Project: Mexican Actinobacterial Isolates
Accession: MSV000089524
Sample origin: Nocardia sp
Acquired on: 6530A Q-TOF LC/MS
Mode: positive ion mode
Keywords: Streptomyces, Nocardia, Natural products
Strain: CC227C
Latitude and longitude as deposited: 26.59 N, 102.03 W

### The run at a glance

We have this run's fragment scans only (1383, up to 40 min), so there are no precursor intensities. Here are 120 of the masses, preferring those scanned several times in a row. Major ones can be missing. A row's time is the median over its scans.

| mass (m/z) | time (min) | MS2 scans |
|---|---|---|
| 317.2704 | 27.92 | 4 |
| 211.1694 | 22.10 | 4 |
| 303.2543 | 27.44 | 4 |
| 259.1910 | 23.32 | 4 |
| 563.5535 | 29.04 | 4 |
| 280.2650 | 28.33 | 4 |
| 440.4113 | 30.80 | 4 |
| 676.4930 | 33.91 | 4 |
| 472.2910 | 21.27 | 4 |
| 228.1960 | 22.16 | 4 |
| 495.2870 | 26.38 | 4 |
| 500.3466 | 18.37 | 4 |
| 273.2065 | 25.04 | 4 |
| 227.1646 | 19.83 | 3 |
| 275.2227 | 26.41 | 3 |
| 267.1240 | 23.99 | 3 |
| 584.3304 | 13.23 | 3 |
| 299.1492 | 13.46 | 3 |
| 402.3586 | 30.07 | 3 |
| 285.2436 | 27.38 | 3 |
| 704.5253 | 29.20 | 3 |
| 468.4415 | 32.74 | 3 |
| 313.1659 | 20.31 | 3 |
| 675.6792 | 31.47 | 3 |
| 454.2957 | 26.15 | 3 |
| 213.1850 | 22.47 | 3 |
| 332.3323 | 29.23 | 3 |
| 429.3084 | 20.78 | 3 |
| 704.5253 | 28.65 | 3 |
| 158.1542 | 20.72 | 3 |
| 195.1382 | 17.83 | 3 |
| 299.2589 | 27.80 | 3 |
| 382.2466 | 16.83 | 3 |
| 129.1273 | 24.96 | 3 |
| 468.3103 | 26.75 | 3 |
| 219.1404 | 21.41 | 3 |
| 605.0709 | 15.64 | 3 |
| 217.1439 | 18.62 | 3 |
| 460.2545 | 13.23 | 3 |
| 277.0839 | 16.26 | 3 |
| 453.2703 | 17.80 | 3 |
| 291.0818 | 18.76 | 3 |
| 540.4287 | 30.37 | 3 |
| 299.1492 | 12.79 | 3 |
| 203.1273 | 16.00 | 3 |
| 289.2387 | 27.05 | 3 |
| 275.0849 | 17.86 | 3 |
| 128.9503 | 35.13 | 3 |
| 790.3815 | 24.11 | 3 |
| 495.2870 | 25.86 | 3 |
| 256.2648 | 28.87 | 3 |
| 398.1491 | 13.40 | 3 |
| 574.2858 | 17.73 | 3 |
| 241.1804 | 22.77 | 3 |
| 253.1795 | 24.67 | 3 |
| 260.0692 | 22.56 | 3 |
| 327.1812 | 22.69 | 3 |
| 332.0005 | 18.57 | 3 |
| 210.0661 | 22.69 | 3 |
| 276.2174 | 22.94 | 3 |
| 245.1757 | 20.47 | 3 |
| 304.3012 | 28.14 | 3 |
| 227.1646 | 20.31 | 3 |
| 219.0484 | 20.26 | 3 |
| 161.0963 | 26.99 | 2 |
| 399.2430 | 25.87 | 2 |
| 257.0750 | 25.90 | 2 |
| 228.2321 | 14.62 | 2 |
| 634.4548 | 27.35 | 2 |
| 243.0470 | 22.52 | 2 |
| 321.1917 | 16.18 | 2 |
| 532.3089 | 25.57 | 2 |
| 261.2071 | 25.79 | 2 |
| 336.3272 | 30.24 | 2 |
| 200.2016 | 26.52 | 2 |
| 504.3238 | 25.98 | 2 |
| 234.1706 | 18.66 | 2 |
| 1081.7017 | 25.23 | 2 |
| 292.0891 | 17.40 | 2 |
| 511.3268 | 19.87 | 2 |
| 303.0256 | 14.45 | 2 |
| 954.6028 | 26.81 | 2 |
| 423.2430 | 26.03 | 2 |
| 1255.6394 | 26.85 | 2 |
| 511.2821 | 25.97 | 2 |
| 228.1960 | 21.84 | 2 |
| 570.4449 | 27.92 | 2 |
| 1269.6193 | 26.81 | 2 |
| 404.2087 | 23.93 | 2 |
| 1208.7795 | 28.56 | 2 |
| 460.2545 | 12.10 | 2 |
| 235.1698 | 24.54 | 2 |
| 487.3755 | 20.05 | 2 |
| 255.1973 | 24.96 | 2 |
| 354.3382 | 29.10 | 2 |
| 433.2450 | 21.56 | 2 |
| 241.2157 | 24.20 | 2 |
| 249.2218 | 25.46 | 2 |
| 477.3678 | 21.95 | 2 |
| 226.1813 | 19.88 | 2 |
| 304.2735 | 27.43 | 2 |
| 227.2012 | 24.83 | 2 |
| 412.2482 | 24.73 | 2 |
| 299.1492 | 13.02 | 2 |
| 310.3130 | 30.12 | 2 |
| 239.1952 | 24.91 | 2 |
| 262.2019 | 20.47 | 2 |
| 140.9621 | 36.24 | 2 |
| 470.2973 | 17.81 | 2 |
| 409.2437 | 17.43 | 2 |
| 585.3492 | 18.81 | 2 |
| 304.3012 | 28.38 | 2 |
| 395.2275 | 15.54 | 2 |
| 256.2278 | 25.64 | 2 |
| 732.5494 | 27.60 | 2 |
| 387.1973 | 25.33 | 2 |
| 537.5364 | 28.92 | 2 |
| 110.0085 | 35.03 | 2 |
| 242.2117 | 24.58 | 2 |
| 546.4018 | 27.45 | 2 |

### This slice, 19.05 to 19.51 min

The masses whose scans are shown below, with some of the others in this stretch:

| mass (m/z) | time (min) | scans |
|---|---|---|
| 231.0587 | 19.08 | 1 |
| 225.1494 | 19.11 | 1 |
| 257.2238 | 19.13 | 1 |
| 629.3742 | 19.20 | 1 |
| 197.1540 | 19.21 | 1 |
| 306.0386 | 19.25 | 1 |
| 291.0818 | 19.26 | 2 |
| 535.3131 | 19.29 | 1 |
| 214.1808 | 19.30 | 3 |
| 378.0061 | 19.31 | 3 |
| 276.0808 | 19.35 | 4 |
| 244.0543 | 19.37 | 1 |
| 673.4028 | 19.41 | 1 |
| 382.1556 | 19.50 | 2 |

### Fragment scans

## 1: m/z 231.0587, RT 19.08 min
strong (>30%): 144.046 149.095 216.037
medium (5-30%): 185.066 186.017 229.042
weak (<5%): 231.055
Tentative composition C12H11N2OS+. May be an in-source fragment. Some main peaks are unassigned, so the spectrum may be mixed.

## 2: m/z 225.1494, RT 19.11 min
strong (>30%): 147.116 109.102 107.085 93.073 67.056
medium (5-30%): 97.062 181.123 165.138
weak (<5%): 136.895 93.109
Composition C13H21O3+; not identified further. (p = 0.92).
Assigned peaks:
- 107.085 C8H11+
- 109.102 C8H13+
- 147.116 C11H15+ (C2H6O3 lost)
- 181.123 C11H17O2+ (C2H4O lost)
Chance of each structure for C13H20O3 [M+H]+:
- CC12CCC3(O1)C(=CCCC3(C)CO)CO2 (in silico), p=0.12
- COC(=O)C12CCC3C(C)CC1(O)C3CC2, p=0.11
- none of these, p=0.77

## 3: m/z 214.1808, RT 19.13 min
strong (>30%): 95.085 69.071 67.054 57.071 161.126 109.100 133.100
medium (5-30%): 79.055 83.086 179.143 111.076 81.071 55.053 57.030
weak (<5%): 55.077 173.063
Composition C12H24NO2+; not identified further. (p = 0.99).
Assigned peaks:
- 55.053 C4H7+
- 57.071 C4H9+
- 67.054 C5H7+
- 69.071 C5H9+
- 79.055 C6H7+
- 81.071 C6H9+
- 83.086 C6H11+
- 95.085 C7H11+
- 109.100 C8H13+
- 133.100 C10H13+
- 179.143 C12H19O+ (H2O + NH3 lost)

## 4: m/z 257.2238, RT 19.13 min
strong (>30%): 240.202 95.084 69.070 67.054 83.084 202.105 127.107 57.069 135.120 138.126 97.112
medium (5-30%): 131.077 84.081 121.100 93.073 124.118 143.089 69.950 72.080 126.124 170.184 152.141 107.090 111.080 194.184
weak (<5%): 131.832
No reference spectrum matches. No formula scored well. Low-mass fragments fit 84.081 C5H10N+, 83.084 C6H11+, 72.080 C4H10N+, 69.070 C5H9+, 57.069 C4H9+. Possible markers: 84.081 (lysine or pipecolate immonium).

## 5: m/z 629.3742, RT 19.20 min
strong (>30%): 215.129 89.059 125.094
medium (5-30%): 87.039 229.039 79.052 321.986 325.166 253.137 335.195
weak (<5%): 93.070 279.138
Tentative composition C29H57O14+. A better scan would help confirm this. (p = 0.90).
Assigned peaks:
- 89.059 C4H9O2+
- 125.094 C8H13O+
- 215.129 C11H19O4+
- 325.166 C17H25O6+

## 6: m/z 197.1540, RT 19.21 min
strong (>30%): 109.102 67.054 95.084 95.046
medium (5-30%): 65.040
C12H21O2+; most likely C12H20O2 as [M+H]+. No structure assigned. (p = 0.90).
Assigned peaks:
- 65.040 C5H5+
- 67.054 C5H7+
- 95.084 C7H11+
- 109.102 C8H13+ (C4H8O2 lost)
Chance of each structure for C12H20O2 [M+H]+:
- Isopropyl 2,4-dimethyl-2E,4E-heptadienoate, CCC=C(C)C=C(C)C(=O)OC(C)C, p=0.28
- none of these, p=0.72

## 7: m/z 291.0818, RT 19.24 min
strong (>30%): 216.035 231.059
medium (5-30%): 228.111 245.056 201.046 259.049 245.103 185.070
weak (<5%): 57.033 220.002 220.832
C14H15N2O3S+; most likely C14H14N2O3S as [M+H]+. No structure assigned. (p = 0.94).
Assigned peaks:
- 185.070 C11H9N2O+
- 231.059 C12H11N2OS+ (C2H4O2 lost)

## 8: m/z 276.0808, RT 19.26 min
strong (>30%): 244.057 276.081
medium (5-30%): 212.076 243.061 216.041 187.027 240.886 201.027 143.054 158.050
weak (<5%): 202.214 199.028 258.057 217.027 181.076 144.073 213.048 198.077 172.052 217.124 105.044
Tentative composition C13H14N3O2S+. Some main peaks are unassigned, so the spectrum may be mixed.

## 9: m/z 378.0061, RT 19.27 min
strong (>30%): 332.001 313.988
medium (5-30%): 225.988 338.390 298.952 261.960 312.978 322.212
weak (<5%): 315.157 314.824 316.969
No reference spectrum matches. Tentative formulas, best first: C10H8N3O13+ 0.50. Losses from the precursor: CH2O2 to 332.001, CH2O2 + H2O to 313.988.

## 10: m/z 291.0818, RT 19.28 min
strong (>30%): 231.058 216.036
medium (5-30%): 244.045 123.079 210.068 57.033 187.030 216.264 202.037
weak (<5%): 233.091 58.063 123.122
C14H15N2O3S+; most likely C14H14N2O3S as [M+H]+. No structure assigned. A better scan would help confirm this. (p = 0.85).
Assigned peaks:
- 57.033 C3H5O+
- 123.079 C8H11O+
- 231.058 C12H11N2OS+ (C2H4O2 lost)
- 244.045 C13H10NO2S+ (CH5NO lost)

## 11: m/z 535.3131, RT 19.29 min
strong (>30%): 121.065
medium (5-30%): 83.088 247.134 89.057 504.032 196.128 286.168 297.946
Tentatively OCCOCCOCCOCCOCCOCCOCCOCCOCCOCCOc1ccccc1 (C26H46O11, [M+H]+). (p = 0.58). Class: Phenol ethers. A better scan would help confirm this.
Assigned peaks:
- 121.065 C8H9O+
- 247.134 C15H19O3+
Chance of each structure for C26H46O11 [M+H]+:
- OCCOCCOCCOCCOCCOCCOCCOCCOCCOCCOc1ccccc1, p=0.58
- none of these, p=0.42

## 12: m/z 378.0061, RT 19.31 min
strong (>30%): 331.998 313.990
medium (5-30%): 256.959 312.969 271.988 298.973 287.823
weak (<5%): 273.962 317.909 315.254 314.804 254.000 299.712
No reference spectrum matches. Tentative formulas, best first: C14H8N3O8S+ 0.12. Losses from the precursor: CH2O2 to 331.998, CH2O2 + H2O to 313.990.

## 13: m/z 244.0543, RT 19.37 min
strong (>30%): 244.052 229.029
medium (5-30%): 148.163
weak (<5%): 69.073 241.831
Composition C12H10N3OS+; not identified further. May be an in-source fragment. (p = 0.97)

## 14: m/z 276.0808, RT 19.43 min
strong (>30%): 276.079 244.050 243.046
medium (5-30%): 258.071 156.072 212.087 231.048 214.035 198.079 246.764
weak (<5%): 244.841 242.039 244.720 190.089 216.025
Tentatively Collismycin A, COc1cc(-c2ccccn2)nc(C=NO)c1SC (C13H13N3O2S, [M+H]+).

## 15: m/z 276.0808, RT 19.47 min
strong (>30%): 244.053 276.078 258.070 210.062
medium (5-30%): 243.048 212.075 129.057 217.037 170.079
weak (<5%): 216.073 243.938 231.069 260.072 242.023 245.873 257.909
Tentatively Collismycin A, COc1cc(-c2ccccn2)nc(C=NO)c1SC (C13H13N3O2S, [M+H]+). (p = 0.69).
Assigned peaks:
- 244.053 C12H10N3OS+ (CH4O lost)
- 258.070 C13H12N3OS+ (H2O lost)
- 276.078 precursor
Chance of each structure for C13H13N3O2S [M+H]+:
- Collismycin A, COc1cc(-c2ccccn2)nc(C=NO)c1SC, p=0.69
- none of these, p=0.31

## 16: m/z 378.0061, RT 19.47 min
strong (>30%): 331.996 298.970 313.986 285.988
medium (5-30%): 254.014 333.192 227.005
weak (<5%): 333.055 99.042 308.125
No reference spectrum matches. Tentative formulas, best first: C10H8N3O13+ 0.08.

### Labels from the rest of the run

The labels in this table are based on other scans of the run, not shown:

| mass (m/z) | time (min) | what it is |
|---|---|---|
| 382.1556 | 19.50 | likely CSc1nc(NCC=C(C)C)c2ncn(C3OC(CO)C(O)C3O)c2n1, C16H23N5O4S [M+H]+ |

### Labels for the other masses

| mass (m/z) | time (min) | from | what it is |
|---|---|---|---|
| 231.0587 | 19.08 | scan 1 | tentatively C12H11N2OS+ (the spectrum may be mixed) |
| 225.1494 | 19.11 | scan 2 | C13H21O3+ |
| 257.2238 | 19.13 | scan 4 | no label |
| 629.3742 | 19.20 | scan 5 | tentatively C29H57O14+, in a PEG-type series, so probably a contaminant |
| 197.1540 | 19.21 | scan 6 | probably C12H20O2 [M+H]+ |
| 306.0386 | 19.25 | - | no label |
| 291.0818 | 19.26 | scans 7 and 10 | probably C14H14N2O3S [M+H]+ |
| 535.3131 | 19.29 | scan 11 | tentatively OCCOCCOCCOCCOCCOCCOCCOCCOCCOCCOc1ccccc1, C26H46O11 [M+H]+, usually a lab contaminant |
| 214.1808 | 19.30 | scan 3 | C12H24NO2+ |
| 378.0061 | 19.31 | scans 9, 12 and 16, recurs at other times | no label (perhaps background, or a peak's tail) |
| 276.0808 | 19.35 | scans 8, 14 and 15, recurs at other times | tentatively Collismycin A, C13H13N3O2S [M+H]+ (perhaps background, or a peak's tail) |
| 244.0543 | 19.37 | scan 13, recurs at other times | probably C12H10N3OS+ (perhaps background, or a peak's tail) |
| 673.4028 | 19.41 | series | probably an ethoxylated polymer, in a series with steps of C2H4O |